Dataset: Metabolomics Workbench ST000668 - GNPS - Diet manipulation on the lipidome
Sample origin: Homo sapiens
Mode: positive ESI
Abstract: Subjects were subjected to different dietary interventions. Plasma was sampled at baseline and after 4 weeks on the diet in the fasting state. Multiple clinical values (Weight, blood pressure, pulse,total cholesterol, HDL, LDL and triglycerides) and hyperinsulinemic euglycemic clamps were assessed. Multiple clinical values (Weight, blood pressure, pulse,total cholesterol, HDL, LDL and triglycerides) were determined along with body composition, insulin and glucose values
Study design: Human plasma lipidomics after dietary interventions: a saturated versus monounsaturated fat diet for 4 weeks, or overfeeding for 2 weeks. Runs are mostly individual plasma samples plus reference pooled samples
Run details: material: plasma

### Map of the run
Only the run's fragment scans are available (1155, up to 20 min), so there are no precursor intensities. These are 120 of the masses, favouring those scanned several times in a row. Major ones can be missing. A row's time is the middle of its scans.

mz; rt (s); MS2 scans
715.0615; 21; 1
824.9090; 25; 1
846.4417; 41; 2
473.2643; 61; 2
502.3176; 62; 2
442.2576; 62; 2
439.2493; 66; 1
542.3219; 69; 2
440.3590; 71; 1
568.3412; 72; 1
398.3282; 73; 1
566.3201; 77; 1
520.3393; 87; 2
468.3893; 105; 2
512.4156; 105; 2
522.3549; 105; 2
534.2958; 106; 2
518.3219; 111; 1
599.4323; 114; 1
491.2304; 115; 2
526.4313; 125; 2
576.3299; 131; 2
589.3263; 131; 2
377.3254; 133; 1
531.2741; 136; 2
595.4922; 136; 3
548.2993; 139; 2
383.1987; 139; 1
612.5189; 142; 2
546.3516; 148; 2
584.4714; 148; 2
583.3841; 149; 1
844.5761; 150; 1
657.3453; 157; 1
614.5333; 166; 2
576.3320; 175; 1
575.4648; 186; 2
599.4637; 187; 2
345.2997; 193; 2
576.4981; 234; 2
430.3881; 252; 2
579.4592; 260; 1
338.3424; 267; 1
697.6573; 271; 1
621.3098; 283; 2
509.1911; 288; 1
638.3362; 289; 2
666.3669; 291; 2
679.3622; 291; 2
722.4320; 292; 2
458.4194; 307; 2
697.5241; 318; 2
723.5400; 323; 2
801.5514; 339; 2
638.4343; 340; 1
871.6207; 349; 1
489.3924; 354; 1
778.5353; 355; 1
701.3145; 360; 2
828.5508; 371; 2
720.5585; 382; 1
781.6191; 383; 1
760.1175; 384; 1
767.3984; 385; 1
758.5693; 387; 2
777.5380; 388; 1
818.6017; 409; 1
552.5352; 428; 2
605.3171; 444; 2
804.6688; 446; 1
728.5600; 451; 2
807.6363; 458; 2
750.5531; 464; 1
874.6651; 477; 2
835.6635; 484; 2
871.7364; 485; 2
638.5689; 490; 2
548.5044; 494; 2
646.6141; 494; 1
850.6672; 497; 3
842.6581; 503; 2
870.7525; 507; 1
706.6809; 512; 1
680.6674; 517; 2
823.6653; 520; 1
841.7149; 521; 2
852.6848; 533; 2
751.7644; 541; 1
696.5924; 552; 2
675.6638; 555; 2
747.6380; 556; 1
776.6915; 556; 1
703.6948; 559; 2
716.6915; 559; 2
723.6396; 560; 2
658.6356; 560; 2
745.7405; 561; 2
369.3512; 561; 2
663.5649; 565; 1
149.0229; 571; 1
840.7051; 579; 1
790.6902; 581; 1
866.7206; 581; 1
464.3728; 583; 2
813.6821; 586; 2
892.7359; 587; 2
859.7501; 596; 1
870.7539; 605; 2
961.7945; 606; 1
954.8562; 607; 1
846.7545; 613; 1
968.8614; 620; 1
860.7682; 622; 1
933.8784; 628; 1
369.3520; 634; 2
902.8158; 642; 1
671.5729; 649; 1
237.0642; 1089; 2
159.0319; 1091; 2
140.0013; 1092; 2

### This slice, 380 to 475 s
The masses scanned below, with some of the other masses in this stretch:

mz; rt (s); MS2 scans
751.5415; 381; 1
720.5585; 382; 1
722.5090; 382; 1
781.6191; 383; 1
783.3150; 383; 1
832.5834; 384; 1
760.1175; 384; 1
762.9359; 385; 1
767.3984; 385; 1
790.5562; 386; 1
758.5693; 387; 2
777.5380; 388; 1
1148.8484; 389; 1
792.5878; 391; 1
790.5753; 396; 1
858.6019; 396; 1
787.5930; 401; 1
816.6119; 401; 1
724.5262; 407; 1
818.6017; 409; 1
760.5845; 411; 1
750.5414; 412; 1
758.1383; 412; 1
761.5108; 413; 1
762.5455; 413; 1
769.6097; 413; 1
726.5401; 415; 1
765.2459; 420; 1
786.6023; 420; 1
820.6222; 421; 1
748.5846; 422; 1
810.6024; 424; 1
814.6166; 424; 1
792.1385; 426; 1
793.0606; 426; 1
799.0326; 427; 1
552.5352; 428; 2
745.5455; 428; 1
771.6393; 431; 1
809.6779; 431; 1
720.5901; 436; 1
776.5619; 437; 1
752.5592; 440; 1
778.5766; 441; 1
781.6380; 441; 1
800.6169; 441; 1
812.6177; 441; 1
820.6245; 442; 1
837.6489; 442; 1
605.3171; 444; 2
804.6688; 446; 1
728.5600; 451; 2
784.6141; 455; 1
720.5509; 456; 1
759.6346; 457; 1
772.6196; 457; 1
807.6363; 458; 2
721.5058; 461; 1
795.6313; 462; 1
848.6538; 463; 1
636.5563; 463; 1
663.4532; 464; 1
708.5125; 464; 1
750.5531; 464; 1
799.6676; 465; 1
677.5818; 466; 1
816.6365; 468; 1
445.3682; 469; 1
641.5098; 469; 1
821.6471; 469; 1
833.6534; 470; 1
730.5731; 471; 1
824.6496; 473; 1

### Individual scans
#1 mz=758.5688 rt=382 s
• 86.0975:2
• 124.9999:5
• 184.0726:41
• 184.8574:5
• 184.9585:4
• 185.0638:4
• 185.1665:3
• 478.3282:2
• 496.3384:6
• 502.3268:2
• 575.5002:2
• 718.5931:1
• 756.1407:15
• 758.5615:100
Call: Level 3: PC 34:2 | C42H80NO8P | [M+H]+.
Peak formulas, by exact mass: 758.5615 = C42H81NO8P+ (precursor); 575.5002 = C37H67O4+; 502.3268 = C26H49NO6P+; 496.3384 = C24H51NO7P+; 184.0726 = C5H15NO4P+; 124.9999 = C2H6O4P+

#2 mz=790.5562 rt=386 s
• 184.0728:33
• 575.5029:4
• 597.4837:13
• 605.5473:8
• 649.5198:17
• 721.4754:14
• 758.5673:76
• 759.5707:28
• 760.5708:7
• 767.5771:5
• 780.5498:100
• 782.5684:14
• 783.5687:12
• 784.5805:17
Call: Tentative composition C40H82NNaO10P+. Another ion of the same compound would help confirm this.

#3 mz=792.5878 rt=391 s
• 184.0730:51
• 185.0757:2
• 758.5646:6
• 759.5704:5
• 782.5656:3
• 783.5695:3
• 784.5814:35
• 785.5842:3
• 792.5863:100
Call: [M+H]+ of PC O-38:6, C46H82NO7P (rule-based lipid annotation).
Peak formulas, by exact mass: 792.5863 = C46H83NO7P+ (precursor); 758.5646 = C46H79O6P+•; 184.0730 = C5H15NO4P+

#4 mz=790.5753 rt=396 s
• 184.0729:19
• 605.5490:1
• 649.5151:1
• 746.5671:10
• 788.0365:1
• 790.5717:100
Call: Level 3: PC O-38:7 | C46H80NO7P | [M+H]+.
Peak formulas, by exact mass: 790.5717 = C46H81NO7P+ (precursor); 184.0729 = C5H15NO4P+

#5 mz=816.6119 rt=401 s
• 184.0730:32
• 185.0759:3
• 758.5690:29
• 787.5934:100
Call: Tentative composition C45H87NO9P+.

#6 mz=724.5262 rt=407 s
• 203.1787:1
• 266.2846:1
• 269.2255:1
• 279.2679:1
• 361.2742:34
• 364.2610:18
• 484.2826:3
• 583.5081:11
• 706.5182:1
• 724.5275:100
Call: Composition C41H75NO7P+; not identified further. Confidence 1.00. Likely class: Glycerophospholipids.
Peak formulas, by exact mass: 724.5275 = C41H75NO7P+ (precursor); 583.5081 = C39H67O3+; 484.2826 = C25H43NO6P+; 364.2610 = C18H39NO4P+; 361.2742 = C23H37O3+; 279.2679 = C19H35O+

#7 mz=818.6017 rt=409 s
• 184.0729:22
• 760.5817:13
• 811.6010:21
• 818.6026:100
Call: ether phosphatidylcholine; PC O-40:7; C48H84NO7P; [M+H]+.
Peak formulas, by exact mass: 818.6026 = C48H85NO7P+ (precursor); 184.0729 = C5H15NO4P+

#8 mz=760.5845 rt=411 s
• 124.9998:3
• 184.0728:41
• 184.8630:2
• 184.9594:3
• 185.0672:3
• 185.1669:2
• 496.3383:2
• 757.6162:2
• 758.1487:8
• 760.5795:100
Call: PC 34:1, C42H82NO8P, [M+H]+; phosphatidylcholine by its class-specific fragments.
Peak formulas, by exact mass: 760.5795 = C42H83NO8P+ (precursor); 496.3383 = C24H51NO7P+; 184.0728 = C5H15NO4P+; 124.9998 = C2H6O4P+

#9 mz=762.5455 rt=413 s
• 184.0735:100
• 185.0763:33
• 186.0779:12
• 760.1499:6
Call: Level 3: PC O-36:7 | C44H76NO7P | [M+H]+.
Peak formulas, by exact mass: 184.0735 = C5H15NO4P+

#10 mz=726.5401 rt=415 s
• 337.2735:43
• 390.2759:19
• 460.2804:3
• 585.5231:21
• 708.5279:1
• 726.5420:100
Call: Lipid PE O-36:4 (C41H76NO7P, [M+H]+); chains and positions are not fixed. Confidence 0.99.
Peak formulas, by exact mass: 726.5420 = C41H77NO7P+ (precursor); 585.5231 = C39H69O3+; 460.2804 = C23H43NO6P+; 390.2759 = C20H41NO4P+; 337.2735 = C21H37O3+

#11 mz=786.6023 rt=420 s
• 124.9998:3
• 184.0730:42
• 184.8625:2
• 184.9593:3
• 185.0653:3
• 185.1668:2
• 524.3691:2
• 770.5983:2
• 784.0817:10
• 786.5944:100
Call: PC 36:2, C44H84NO8P, [M+H]+; phosphatidylcholine by its class-specific fragments.
Peak formulas, by exact mass: 786.5944 = C44H85NO8P+ (precursor); 524.3691 = C26H55NO7P+; 184.0730 = C5H15NO4P+; 124.9998 = C2H6O4P+

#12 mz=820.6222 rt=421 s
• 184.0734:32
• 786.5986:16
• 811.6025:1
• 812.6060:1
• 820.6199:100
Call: ether phosphatidylcholine; PC O-40:6; C48H86NO7P; [M+H]+. Sum composition; the individual chains are not resolved.
Peak formulas, by exact mass: 820.6199 = C48H87NO7P+ (precursor); 184.0734 = C5H15NO4P+

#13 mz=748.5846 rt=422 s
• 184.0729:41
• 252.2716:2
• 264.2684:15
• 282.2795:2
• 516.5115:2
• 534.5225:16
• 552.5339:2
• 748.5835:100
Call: PC 33:0, C41H82NO8P, [M+H]+; phosphatidylcholine by its class-specific fragments.
Peak formulas, by exact mass: 748.5835 = C41H83NO8P+ (precursor); 552.5339 = C35H70NO3+; 534.5225 = C35H68NO2+; 516.5115 = C35H66NO+; 282.2795 = C18H36NO+; 264.2684 = C18H34N+; 184.0729 = C5H15NO4P+

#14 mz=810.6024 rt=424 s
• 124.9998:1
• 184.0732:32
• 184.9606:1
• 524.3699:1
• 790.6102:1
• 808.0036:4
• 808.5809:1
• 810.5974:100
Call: PC 38:4, C46H84NO8P, [M+H]+; phosphatidylcholine by its class-specific fragments.
Peak formulas, by exact mass: 810.5974 = C46H85NO8P+ (precursor); 184.0732 = C5H15NO4P+

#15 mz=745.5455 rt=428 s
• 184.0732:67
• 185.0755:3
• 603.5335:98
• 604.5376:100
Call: Tentative composition C40H78N2O8P+. Confidence 0.64.
Peak formulas, by exact mass: 184.0732 = C5H15NO4P+

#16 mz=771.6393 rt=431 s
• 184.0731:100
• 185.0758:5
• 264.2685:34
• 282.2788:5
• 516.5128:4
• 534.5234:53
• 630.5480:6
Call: [M+H]+ of SM 39:2;O2, C44H87N2O6P (rule-based lipid annotation).
Peak formulas, by exact mass: 534.5234 = C35H68NO2+; 516.5128 = C35H66NO+; 282.2788 = C18H36NO+; 264.2685 = C18H34N+; 184.0731 = C5H15NO4P+

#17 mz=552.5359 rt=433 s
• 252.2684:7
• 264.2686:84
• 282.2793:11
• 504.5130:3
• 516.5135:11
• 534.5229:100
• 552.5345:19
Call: Cer 18:1;O2/17:0, C35H69NO3, [M+H]+; ceramide by its class-specific fragments.
Peak formulas, by exact mass: 552.5345 = C35H70NO3+ (precursor); 534.5229 = C35H68NO2+ loss of H2O; 516.5135 = C35H66NO+ loss of 2 H2O; 282.2793 = C18H36NO+; 264.2686 = C18H34N+; 252.2684 = C17H34N+

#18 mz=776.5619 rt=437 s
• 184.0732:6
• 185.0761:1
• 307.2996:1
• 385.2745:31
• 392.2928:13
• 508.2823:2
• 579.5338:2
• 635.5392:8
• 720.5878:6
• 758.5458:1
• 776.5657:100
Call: Level 4: C45H79NO7P+.
Peak formulas, by exact mass: 776.5657 = C45H79NO7P+ (precursor); 635.5392 = C43H71O3+; 579.5338 = C37H71O4+; 508.2823 = C27H43NO6P+; 385.2745 = C25H37O3+; 184.0732 = C5H15NO4P+

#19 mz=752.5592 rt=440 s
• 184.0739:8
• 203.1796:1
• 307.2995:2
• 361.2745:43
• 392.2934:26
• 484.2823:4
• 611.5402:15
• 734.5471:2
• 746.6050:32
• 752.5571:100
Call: Composition C43H79NO7P+; not identified further. Confidence 0.99. Likely class: Glycerophospholipids.
Peak formulas, by exact mass: 752.5571 = C43H79NO7P+ (precursor); 734.5471 = C43H77NO6P+ loss of H2O; 611.5402 = C41H71O3+; 484.2823 = C25H43NO6P+; 361.2745 = C23H37O3+; 184.0739 = C5H15NO4P+

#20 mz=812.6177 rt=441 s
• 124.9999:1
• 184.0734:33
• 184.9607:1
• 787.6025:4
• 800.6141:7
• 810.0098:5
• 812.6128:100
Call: Lipid: PC 38:3 (C46H86NO8P, [M+H]+).
Peak formulas, by exact mass: 812.6128 = C46H87NO8P+ (precursor); 184.0734 = C5H15NO4P+

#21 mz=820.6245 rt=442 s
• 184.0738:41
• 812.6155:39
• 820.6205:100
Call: [M+H]+ of PC O-40:6, C48H86NO7P (rule-based lipid annotation).
Peak formulas, by exact mass: 820.6205 = C48H87NO7P+ (precursor); 184.0738 = C5H15NO4P+

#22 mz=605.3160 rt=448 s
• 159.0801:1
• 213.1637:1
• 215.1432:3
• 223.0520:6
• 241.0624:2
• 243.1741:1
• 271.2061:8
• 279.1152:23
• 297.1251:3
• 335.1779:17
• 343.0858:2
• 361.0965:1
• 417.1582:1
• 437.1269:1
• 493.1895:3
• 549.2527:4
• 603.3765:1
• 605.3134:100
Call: Putatively Bis (2,4-di-tert-butylphenyl) pentaerythritol diphosphite (C33H50O6P2, [M+H]+): O1CC2(COP(Oc3ccc(C(C)(C)C)cc3C(C)(C)C)OC2)COP1Oc1ccc(C(C)(C)C)cc1C(C)(C)C.
Peak formulas, by exact mass: 605.3134 = C33H51O6P2+ (precursor); 335.1779 = C19H28O3P+; 271.2061 = C19H27O+; 243.1741 = C17H23O+; 223.0520 = C11H12O3P+; 215.1432 = C15H19O+; 213.1637 = C16H21+; 159.0801 = C11H11O+

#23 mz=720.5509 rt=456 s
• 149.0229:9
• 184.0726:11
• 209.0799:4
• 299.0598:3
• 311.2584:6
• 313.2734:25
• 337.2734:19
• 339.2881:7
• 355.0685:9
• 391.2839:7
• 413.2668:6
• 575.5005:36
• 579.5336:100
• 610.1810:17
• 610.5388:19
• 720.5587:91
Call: Composition C39H79NO8P+; not identified further. Confidence 0.99. Likely class: Glycerophospholipids.
Peak formulas, by exact mass: 720.5587 = C39H79NO8P+ (precursor); 610.5388 = C37H72NO5+; 579.5336 = C37H71O4+; 575.5005 = C37H67O4+; 413.2668 = C19H42O7P+; 391.2839 = C24H39O4+; 339.2881 = C21H39O3+; 337.2734 = C21H37O3+; 313.2734 = C19H37O3+; 311.2584 = C19H35O3+; 184.0726 = C5H15NO4P+; 149.0229 = C8H5O3+

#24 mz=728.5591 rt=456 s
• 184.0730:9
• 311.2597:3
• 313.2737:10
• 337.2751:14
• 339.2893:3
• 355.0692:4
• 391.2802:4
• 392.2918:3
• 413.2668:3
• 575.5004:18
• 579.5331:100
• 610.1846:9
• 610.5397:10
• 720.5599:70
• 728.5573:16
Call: Tentative composition C41H79NO7P+. A better scan would help confirm this. Confidence 0.70.
Peak formulas, by exact mass: 728.5573 = C41H79NO7P+ (precursor); 579.5331 = C37H71O4+; 575.5004 = C37H67O4+; 337.2751 = C21H37O3+; 313.2737 = C19H37O3+; 184.0730 = C5H15NO4P+

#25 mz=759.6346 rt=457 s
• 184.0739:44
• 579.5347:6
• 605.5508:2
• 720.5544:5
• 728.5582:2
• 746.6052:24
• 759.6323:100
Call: SM 38:1;O2, C43H87N2O6P, [M+H]+; sphingomyelin by its class-specific fragments. Only the total of carbons and double bonds is known.
Peak formulas, by exact mass: 759.6323 = C43H88N2O6P+ (precursor); 184.0739 = C5H15NO4P+

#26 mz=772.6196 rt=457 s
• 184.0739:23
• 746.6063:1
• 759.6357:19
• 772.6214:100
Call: [M+H]+ of PC O-36:2, C44H86NO7P (rule-based lipid annotation). Sum composition; the individual chains are not resolved.
Peak formulas, by exact mass: 772.6214 = C44H87NO7P+ (precursor); 746.6063 = C42H85NO7P+ loss of C2H2; 184.0739 = C5H15NO4P+

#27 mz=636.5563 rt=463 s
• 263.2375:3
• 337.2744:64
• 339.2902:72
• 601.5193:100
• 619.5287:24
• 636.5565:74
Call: Level 3: DG 18:1_18:2 | C39H70O5 | [M+NH4]+.
Peak formulas, by exact mass: 636.5565 = C39H74NO5+ (precursor); 619.5287 = C39H71O5+ loss of NH3; 601.5193 = C39H69O4+ loss of H2O + NH3; 339.2902 = C21H39O3+; 337.2744 = C21H37O3+

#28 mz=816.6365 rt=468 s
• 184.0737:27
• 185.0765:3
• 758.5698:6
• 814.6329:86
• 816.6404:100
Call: Tentatively the lipid PC 38:2 (C46H88NO8P, [M+H]+). What was isolated is the M+2 isotope of that ion. Confidence 0.55.

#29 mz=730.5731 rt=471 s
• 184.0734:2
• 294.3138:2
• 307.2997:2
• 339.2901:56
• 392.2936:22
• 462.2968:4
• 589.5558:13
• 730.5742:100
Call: Composition C41H81NO7P+; not identified further. Confidence 1.00. Likely class: Glycerophospholipids.
Peak formulas, by exact mass: 730.5742 = C41H81NO7P+ (precursor); 589.5558 = C39H73O3+; 462.2968 = C23H45NO6P+; 339.2901 = C21H39O3+; 184.0734 = C5H15NO4P+

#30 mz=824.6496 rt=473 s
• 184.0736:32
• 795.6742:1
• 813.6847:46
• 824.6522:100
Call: Level 3: PC O-40:4 | C48H90NO7P | [M+H]+.
Peak formulas, by exact mass: 824.6522 = C48H91NO7P+ (precursor); 184.0736 = C5H15NO4P+

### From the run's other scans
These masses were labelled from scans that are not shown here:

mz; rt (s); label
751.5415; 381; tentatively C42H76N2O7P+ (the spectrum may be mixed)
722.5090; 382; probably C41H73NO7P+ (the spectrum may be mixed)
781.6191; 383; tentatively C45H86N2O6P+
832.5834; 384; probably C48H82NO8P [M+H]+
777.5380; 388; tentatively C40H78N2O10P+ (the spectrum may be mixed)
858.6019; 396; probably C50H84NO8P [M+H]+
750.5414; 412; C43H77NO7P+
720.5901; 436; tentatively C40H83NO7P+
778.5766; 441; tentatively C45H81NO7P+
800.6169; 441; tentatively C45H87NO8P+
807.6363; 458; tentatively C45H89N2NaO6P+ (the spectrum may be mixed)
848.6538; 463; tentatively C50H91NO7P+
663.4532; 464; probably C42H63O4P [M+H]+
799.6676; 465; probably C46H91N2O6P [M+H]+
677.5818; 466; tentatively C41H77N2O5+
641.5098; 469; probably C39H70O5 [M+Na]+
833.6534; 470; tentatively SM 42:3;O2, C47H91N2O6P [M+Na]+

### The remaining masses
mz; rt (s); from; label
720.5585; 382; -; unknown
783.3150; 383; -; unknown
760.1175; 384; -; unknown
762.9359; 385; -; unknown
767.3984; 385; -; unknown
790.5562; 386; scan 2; tentatively C40H82NNaO10P+
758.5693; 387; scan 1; PC 34:2, C42H80NO8P [M+H]+
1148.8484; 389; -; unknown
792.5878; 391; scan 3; PC O-38:6, C46H82NO7P [M+H]+
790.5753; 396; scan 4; PC O-38:7, C46H80NO7P [M+H]+
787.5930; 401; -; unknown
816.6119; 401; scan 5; tentatively C45H87NO9P+
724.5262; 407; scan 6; C41H75NO7P+
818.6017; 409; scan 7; PC O-40:7, C48H84NO7P [M+H]+
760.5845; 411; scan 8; PC 34:1, C42H82NO8P [M+H]+
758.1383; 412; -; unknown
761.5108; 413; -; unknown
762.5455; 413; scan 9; PC O-36:7, C44H76NO7P [M+H]+
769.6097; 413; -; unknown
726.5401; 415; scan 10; PE O-36:4, C41H76NO7P [M+H]+
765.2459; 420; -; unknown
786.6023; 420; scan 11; PC 36:2, C44H84NO8P [M+H]+
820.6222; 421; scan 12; PC O-40:6, C48H86NO7P [M+H]+
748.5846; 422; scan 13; PC 33:0, C41H82NO8P [M+H]+
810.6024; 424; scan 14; PC 38:4, C46H84NO8P [M+H]+
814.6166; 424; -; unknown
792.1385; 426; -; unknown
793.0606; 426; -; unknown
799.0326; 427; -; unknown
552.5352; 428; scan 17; Cer 18:1;O2/17:0, C35H69NO3 [M+H]+
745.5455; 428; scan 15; tentatively C40H78N2O8P+
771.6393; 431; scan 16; SM 39:2;O2, C44H87N2O6P [M+H]+
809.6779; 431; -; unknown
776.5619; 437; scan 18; C45H79NO7P+
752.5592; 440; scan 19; C43H79NO7P+
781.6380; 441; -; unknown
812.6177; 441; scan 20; PC 38:3, C46H86NO8P [M+H]+
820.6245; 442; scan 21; PC O-40:6, C48H86NO7P [M+H]+
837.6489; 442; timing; probably [M+NH4]+ of the molecule that gives 820.6245 (PC O-40:6)
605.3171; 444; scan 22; putatively Bis (2,4-di-tert-butylphenyl) pentaerythritol diphosphite, C33H50O6P2 [M+H]+, usually a lab contaminant
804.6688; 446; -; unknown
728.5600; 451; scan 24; tentatively C41H79NO7P+
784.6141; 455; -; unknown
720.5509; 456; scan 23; C39H79NO8P+
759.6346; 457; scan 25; SM 38:1;O2, C43H87N2O6P [M+H]+
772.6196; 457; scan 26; PC O-36:2, C44H86NO7P [M+H]+
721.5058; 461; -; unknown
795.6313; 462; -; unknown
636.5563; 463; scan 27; DG 18:1_18:2, C39H70O5 [M+NH4]+
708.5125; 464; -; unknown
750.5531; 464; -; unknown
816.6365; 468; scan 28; perhaps an isotope peak of C46H89NO8P+
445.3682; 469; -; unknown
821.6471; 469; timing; probably [M+Na]+ of the molecule that gives 799.6676 (C46H91N2O6P)
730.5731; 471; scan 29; C41H81NO7P+
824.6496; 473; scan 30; PC O-40:4, C48H90NO7P [M+H]+

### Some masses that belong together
- At 442 s, 2 masses probably come from one molecule, PC O-40:6 (C48H86NO7P): 820.6245 [M+H]+ and 837.6489 [M+NH4]+.
- At 465 s, 2 masses probably come from one molecule, C46H91N2O6P: 799.6676 [M+H]+ and 821.6471 [M+Na]+.